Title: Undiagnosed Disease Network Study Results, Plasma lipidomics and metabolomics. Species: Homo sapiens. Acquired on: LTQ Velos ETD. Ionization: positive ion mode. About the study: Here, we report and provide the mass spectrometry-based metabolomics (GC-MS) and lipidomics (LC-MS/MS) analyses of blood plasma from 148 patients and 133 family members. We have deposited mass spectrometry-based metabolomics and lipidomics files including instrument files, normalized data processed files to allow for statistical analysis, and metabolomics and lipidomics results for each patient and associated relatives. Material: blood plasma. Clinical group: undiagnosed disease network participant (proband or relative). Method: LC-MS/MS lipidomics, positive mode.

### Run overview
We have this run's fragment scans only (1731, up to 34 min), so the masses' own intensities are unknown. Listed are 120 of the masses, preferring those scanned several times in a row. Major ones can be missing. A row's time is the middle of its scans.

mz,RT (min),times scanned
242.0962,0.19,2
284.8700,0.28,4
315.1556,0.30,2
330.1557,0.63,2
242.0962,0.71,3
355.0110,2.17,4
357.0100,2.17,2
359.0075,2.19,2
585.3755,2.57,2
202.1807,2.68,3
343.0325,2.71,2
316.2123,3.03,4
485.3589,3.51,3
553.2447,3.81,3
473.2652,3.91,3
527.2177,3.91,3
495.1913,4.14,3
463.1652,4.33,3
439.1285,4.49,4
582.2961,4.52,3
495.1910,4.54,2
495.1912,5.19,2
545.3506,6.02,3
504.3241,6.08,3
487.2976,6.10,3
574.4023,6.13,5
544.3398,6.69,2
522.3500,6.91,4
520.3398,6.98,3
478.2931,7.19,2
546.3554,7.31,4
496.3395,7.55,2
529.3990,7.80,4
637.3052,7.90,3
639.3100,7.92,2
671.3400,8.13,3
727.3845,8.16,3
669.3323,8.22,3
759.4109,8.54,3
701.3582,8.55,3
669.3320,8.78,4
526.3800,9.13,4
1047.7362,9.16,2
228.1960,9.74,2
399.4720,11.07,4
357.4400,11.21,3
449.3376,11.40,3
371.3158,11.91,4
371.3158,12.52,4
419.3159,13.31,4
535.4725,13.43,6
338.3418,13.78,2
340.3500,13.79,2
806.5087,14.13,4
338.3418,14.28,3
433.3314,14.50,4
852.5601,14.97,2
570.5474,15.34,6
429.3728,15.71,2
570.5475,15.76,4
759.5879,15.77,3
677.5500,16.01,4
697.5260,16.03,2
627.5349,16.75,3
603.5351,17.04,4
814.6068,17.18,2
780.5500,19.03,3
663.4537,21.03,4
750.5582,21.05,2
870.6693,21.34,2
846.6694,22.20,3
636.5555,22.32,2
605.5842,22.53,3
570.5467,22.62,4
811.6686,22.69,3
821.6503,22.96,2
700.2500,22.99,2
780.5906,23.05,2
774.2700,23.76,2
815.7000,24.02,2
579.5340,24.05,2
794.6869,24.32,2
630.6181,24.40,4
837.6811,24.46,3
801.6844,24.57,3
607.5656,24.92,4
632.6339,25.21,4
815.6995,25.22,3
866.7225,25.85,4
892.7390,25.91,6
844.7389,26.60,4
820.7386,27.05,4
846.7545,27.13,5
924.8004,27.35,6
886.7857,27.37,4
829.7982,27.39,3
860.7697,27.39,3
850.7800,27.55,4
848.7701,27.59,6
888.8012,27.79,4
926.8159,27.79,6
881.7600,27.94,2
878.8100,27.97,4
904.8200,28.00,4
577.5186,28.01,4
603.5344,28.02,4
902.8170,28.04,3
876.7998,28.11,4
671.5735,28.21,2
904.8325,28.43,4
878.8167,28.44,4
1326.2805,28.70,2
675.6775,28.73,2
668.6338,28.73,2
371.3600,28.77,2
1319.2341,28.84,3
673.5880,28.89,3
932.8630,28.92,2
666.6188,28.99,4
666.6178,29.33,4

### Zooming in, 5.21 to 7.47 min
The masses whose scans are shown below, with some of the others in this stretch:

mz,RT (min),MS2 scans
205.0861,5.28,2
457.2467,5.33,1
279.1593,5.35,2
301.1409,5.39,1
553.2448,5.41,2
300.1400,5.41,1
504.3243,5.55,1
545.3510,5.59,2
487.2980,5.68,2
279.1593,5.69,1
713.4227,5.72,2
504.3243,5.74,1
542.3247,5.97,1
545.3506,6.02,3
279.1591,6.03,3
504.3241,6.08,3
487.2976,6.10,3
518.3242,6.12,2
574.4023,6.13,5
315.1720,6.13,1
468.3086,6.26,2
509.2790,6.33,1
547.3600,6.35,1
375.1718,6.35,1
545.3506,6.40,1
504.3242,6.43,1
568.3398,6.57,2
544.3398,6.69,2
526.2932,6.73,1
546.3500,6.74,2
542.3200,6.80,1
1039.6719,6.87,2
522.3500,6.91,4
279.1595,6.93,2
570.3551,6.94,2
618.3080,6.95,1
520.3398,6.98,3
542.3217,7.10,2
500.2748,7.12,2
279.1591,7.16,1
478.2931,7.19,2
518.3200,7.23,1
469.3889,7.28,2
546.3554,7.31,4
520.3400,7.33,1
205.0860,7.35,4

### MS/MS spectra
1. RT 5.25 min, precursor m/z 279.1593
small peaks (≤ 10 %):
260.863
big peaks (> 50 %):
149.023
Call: Tentatively Dibutyl phthalate, CCCCOC(=O)c1ccccc1C(=O)OCCCC or a related isomer (C16H22O4, [M+H]+).
Peak formulas, by exact mass:
- 149.023 = C8H5O3+

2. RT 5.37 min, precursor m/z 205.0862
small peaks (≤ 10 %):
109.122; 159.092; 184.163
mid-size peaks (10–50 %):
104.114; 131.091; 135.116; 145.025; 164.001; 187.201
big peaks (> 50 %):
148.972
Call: Best ion formula, uncertain: C12H13O3+. A better scan would help confirm this. Much of the strong signal is not assigned to this ion.

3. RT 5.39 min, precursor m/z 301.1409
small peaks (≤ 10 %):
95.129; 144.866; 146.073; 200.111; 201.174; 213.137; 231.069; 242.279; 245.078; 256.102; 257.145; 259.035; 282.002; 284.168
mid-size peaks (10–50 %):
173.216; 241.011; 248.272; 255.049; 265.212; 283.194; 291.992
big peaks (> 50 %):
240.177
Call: Best ion formula, uncertain: C16H22NaO4+. Much of the strong signal is not assigned to this ion.

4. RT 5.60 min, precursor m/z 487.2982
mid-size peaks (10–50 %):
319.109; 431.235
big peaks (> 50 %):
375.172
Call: Tentatively CC(C)(C)c1cc2c(c(C(C)(C)C)c1)OP(=O)(O)Oc1c(cc(C(C)(C)C)cc1C(C)(C)C)C2 (C29H43O4P, [M+H]+). Likely class: Organic phosphoric acids and derivatives.
Ranked candidates for C29H43O4P [M+H]+:
- CC(C)(C)c1cc2c(c(C(C)(C)C)c1)OP(=O)(O)Oc1c(cc(C(C)(C)C)cc1C(C)(C)C)C2: 0.52
- none of these: 0.48
Peak formulas, by exact mass:
- 431.235 = C25H36O4P+ (C4H8 lost)
- 375.172 = C21H28O4P+
- 319.109 = C17H20O4P+

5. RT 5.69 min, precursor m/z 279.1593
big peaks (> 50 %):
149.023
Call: Tentatively Dibutyl phthalate, CCCCOC(=O)c1ccccc1C(=O)OCCCC or a related isomer (C16H22O4, [M+H]+). Likely class: Benzene and substituted derivatives.
Peak formulas, by exact mass:
- 149.023 = C8H5O3+

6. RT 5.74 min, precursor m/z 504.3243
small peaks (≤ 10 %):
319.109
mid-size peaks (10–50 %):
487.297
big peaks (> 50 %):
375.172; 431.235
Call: Comes out with scan 4, and the two masses fit one molecule, C29H43O4P, as [M+H]+ there and [M+NH4]+ here. So this ion is probably C29H47NO4P+.
Ranked candidates for C29H43O4P [M+NH4]+:
- CC(C)(C)c1cc2c(c(C(C)(C)C)c1)OP(=O)(O)Oc1c(cc(C(C)(C)C)cc1C(C)(C)C)C2: 0.47
- none of these: 0.53
Peak formulas, by exact mass:
- 487.297 = C29H44O4P+ (NH3 lost)
- 431.235 = C25H36O4P+ (C4H11N lost)
- 375.172 = C21H28O4P+
- 319.109 = C17H20O4P+

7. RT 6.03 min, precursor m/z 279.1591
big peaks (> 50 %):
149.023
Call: Tentatively Dibutyl phthalate, CCCCOC(=O)c1ccccc1C(=O)OCCCC or a related isomer (C16H22O4, [M+H]+).
Peak formulas, by exact mass:
- 149.023 = C8H5O3+

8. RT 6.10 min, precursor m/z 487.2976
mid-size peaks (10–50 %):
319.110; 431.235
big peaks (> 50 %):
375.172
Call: Tentatively CC(C)(C)c1cc2c(c(C(C)(C)C)c1)OP(=O)(O)Oc1c(cc(C(C)(C)C)cc1C(C)(C)C)C2 (C29H43O4P, [M+H]+).
Ranked candidates for C29H43O4P [M+H]+:
- CC(C)(C)c1cc2c(c(C(C)(C)C)c1)OP(=O)(O)Oc1c(cc(C(C)(C)C)cc1C(C)(C)C)C2: 0.54
- CC(C)(C)c1ccc2c(C(C)(C)C)c1Cc1c(C(C)(C)C)ccc(c1C(C)(C)C)OP(=O)(O)O2: 0.04
- COP1(=O)Oc2c(cc(C(C)(C)C)cc2C(C)(C)C)-c2cc(C(C)(C)C)cc(C(C)(C)C)c2O1: 0.04
- CC(C)(C)c1cc2c(c(C(C)(C)C)c1)Cc1c(cc(C(C)(C)C)cc1C(C)(C)C)OP(=O)(O)O2: 0.04
- none of these: 0.34
Peak formulas, by exact mass:
- 431.235 = C25H36O4P+ (C4H8 lost)
- 375.172 = C21H28O4P+
- 319.110 = C17H20O4P+

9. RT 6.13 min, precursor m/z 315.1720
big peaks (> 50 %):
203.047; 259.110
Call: Likely formula C16H27O4P ([M+H]+, ion C16H28O4P+).
Peak formulas, by exact mass:
- 259.110 = C12H20O4P+ (C4H8 lost)
- 203.047 = C8H12O4P+

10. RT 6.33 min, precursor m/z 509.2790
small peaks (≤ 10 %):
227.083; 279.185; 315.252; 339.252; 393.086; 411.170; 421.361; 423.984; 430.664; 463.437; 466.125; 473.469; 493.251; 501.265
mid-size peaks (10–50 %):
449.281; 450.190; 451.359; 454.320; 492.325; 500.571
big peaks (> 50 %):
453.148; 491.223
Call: The ion is C29H43NaO4P+. This ion alone may not settle the call. Much of the strong signal is not assigned to this ion.

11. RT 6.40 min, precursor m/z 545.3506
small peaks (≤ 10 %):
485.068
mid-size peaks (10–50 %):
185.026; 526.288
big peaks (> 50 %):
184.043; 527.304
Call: Best ion formula, uncertain: C31H50N2O4P+. This ion alone may not settle the call.

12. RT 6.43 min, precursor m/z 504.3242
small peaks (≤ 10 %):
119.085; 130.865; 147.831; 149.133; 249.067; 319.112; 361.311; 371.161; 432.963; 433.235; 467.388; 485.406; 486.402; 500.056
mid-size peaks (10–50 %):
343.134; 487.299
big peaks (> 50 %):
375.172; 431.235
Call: Best ion formula, uncertain: C29H47NO4P+.
Ranked candidates for C29H43O4P [M+NH4]+:
- CC(C)(C)c1cc2c(c(C(C)(C)C)c1)OP(=O)(O)Oc1c(cc(C(C)(C)C)cc1C(C)(C)C)C2: 0.47
- none of these: 0.53
Peak formulas, by exact mass:
- 487.299 = C29H44O4P+ (NH3 lost)
- 431.235 = C25H36O4P+ (C4H11N lost)
- 375.172 = C21H28O4P+
- 249.067 = C13H14O3P+
- 149.133 = C11H17+
- 119.085 = C9H11+

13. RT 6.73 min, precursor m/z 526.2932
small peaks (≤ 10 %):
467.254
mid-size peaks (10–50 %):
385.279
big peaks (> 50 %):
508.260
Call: Best ion formula, uncertain: C27H45NO7P+. A better scan would help confirm this.
Peak formulas, by exact mass:
- 508.260 = C27H41O7P+•

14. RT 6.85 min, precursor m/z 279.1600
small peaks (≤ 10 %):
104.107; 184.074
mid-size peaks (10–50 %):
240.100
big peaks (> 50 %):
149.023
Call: Tentatively Dibutyl phthalate, CCCCOC(=O)c1ccccc1C(=O)OCCCC or a related isomer (C16H22O4, [M+H]+).
Peak formulas, by exact mass:
- 149.023 = C8H5O3+

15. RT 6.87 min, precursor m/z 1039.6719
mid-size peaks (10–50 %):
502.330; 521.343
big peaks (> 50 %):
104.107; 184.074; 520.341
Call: Best ion formula, uncertain: C52H101N2O14P2+.
Peak formulas, by exact mass:
- 184.074 = C5H15NO4P+
- 104.107 = C5H14NO+

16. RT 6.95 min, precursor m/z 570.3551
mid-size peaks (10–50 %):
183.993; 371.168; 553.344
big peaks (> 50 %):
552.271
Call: The ion is C30H53NO7P+. A better scan would help confirm this. Much of the strong signal is not assigned to this ion.

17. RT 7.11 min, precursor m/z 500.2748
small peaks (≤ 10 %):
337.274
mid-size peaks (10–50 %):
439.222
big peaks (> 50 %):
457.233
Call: A weak lead: LPE 18:2, C23H44NO7P, [M+Na]+.
Peak formulas, by exact mass:
- 457.233 = C21H39NaO7P+ (C2H5N lost)
- 439.222 = C21H37NaO6P+ (C2H7NO lost)
- 337.274 = C21H37O3+

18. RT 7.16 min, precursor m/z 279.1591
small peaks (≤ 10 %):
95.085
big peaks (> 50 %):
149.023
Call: Tentatively Dibutyl phthalate, CCCCOC(=O)c1ccccc1C(=O)OCCCC or a related isomer (C16H22O4, [M+H]+).
Peak formulas, by exact mass:
- 149.023 = C8H5O3+
- 95.085 = C7H11+

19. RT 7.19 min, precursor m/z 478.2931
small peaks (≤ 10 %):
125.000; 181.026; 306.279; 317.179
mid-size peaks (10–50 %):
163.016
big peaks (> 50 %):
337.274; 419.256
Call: Comes out with scan 17, and together they fit one molecule, C23H44NO7P, as [M+Na]+ there and [M+H]+ here. lysophosphatidylethanolamine; LPE 18:2; C23H44NO7P; [M+H]+.
Peak formulas, by exact mass:
- 419.256 = C21H40O6P+ (C2H5NO lost)
- 337.274 = C21H37O3+
- 306.279 = C20H36NO+
- 181.026 = C5H10O5P+
- 163.016 = C5H8O4P+

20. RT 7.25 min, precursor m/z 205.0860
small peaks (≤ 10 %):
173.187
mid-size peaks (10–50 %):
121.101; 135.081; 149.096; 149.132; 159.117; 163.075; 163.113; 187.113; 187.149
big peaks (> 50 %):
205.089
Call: Best ion formula, uncertain: C12H13O3+.

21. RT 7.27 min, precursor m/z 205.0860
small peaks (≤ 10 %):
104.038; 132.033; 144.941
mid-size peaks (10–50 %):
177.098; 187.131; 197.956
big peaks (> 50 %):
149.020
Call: Best ion formula, uncertain: C12H13O3+. A better scan would help confirm this. Much of the strong signal is not assigned to this ion.

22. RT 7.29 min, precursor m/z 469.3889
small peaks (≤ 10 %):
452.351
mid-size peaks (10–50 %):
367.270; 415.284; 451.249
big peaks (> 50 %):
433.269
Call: Best ion formula, uncertain: C28H53O5+. A better scan would help confirm this. Much of the strong signal is not assigned to this ion.

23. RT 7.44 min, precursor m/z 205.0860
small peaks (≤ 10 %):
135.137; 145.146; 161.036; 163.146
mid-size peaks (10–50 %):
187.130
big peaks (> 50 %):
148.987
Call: Best ion formula, uncertain: C12H13O3+. A better scan would help confirm this. Much of the strong signal is not assigned to this ion.

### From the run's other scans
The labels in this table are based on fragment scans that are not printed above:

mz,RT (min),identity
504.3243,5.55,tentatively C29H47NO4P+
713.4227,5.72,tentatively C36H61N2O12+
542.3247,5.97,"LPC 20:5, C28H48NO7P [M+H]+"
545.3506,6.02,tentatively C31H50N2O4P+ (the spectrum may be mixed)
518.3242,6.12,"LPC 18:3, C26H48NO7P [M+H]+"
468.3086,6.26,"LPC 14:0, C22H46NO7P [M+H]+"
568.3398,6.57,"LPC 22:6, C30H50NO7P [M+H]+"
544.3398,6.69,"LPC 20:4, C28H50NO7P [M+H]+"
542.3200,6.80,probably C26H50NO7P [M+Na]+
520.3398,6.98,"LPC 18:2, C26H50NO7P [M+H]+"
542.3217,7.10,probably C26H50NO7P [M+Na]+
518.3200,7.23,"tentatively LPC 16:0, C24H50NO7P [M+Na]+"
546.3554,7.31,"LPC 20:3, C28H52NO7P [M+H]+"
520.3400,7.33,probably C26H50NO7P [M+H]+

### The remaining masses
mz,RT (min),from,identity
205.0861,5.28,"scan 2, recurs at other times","tentatively C12H13O3+ (the spectrum may be mixed) (perhaps background, or a peak's tail)"
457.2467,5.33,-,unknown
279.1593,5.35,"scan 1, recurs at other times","tentatively Dibutyl phthalate or an isomer, C16H22O4 [M+H]+, usually a lab contaminant (perhaps background, or a peak's tail)"
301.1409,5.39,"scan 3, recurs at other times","tentatively C16H22NaO4+ (the spectrum may be mixed) (perhaps background, or a peak's tail)"
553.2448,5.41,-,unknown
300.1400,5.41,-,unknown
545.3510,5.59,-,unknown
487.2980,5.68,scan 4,"tentatively CC(C)(C)c1cc2c(c(C(C)(C)C)c1)OP(=O)(O)Oc1c(cc(C(C)(C)C)cc1C(C)(C)C)C2, C29H43O4P [M+H]+, usually a lab contaminant"
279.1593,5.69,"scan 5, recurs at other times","tentatively Dibutyl phthalate or an isomer, C16H22O4 [M+H]+, usually a lab contaminant (perhaps background, or a peak's tail)"
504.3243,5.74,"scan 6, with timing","probably [M+NH4]+ of the molecule that gives 487.2980 (C29H43O4P), usually a lab contaminant"
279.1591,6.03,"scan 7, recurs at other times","tentatively Dibutyl phthalate or an isomer, C16H22O4 [M+H]+, usually a lab contaminant (perhaps background, or a peak's tail)"
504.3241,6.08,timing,"probably [M+NH4]+ of the molecule that gives 487.2976 (C29H43O4P), usually a lab contaminant"
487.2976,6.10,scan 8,"tentatively CC(C)(C)c1cc2c(c(C(C)(C)C)c1)OP(=O)(O)Oc1c(cc(C(C)(C)C)cc1C(C)(C)C)C2, C29H43O4P [M+H]+, usually a lab contaminant"
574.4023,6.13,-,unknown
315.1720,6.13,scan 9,probably C16H27O4P [M+H]+
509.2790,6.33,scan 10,probably C29H43NaO4P+ (the spectrum may be mixed)
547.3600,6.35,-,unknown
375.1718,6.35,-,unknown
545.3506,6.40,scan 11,tentatively C31H50N2O4P+
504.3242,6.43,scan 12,tentatively C29H47NO4P+
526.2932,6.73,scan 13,tentatively C27H45NO7P+
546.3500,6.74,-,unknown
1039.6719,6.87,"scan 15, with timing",probably [2M+H]+ of the molecule that gives 542.3200 (C26H50NO7P)
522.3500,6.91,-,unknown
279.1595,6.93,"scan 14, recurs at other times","tentatively Dibutyl phthalate or an isomer, C16H22O4 [M+H]+, usually a lab contaminant (perhaps background, or a peak's tail)"
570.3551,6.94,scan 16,probably C30H53NO7P+ (the spectrum may be mixed)
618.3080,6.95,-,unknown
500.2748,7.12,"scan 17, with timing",probably [M+Na]+ of the molecule that gives 478.2931 (LPE 18:2)
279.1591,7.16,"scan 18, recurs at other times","tentatively Dibutyl phthalate or an isomer, C16H22O4 [M+H]+, usually a lab contaminant (perhaps background, or a peak's tail)"
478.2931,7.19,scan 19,"LPE 18:2, C23H44NO7P [M+H]+"
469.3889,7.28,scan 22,tentatively C28H53O5+ (the spectrum may be mixed)
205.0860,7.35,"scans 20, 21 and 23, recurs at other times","tentatively C12H13O3+ (perhaps background, or a peak's tail)"

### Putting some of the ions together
- At 5.68 min, 2 masses probably come from one molecule, tentatively CC(C)(C)c1cc2c(c(C(C)(C)C)c1)OP(=O)(O)Oc1c(cc(C(C)(C)C)cc1C(C)(C)C)C2 (C29H43O4P), usually a lab contaminant: 487.2980 [M+H]+ and 504.3243 [M+NH4]+.
- At 6.10 min, 2 masses probably come from one molecule, tentatively CC(C)(C)c1cc2c(c(C(C)(C)C)c1)OP(=O)(O)Oc1c(cc(C(C)(C)C)cc1C(C)(C)C)C2 (C29H43O4P), usually a lab contaminant: 487.2976 [M+H]+ and 504.3241 [M+NH4]+.
- At 6.80 min, 2 masses probably come from one molecule, C26H50NO7P: 542.3200 [M+Na]+ and 1039.6719 [2M+H]+.
- At 7.19 min, 2 masses probably come from one molecule, LPE 18:2 (C23H44NO7P): 478.2931 [M+H]+ and 500.2748 [M+Na]+.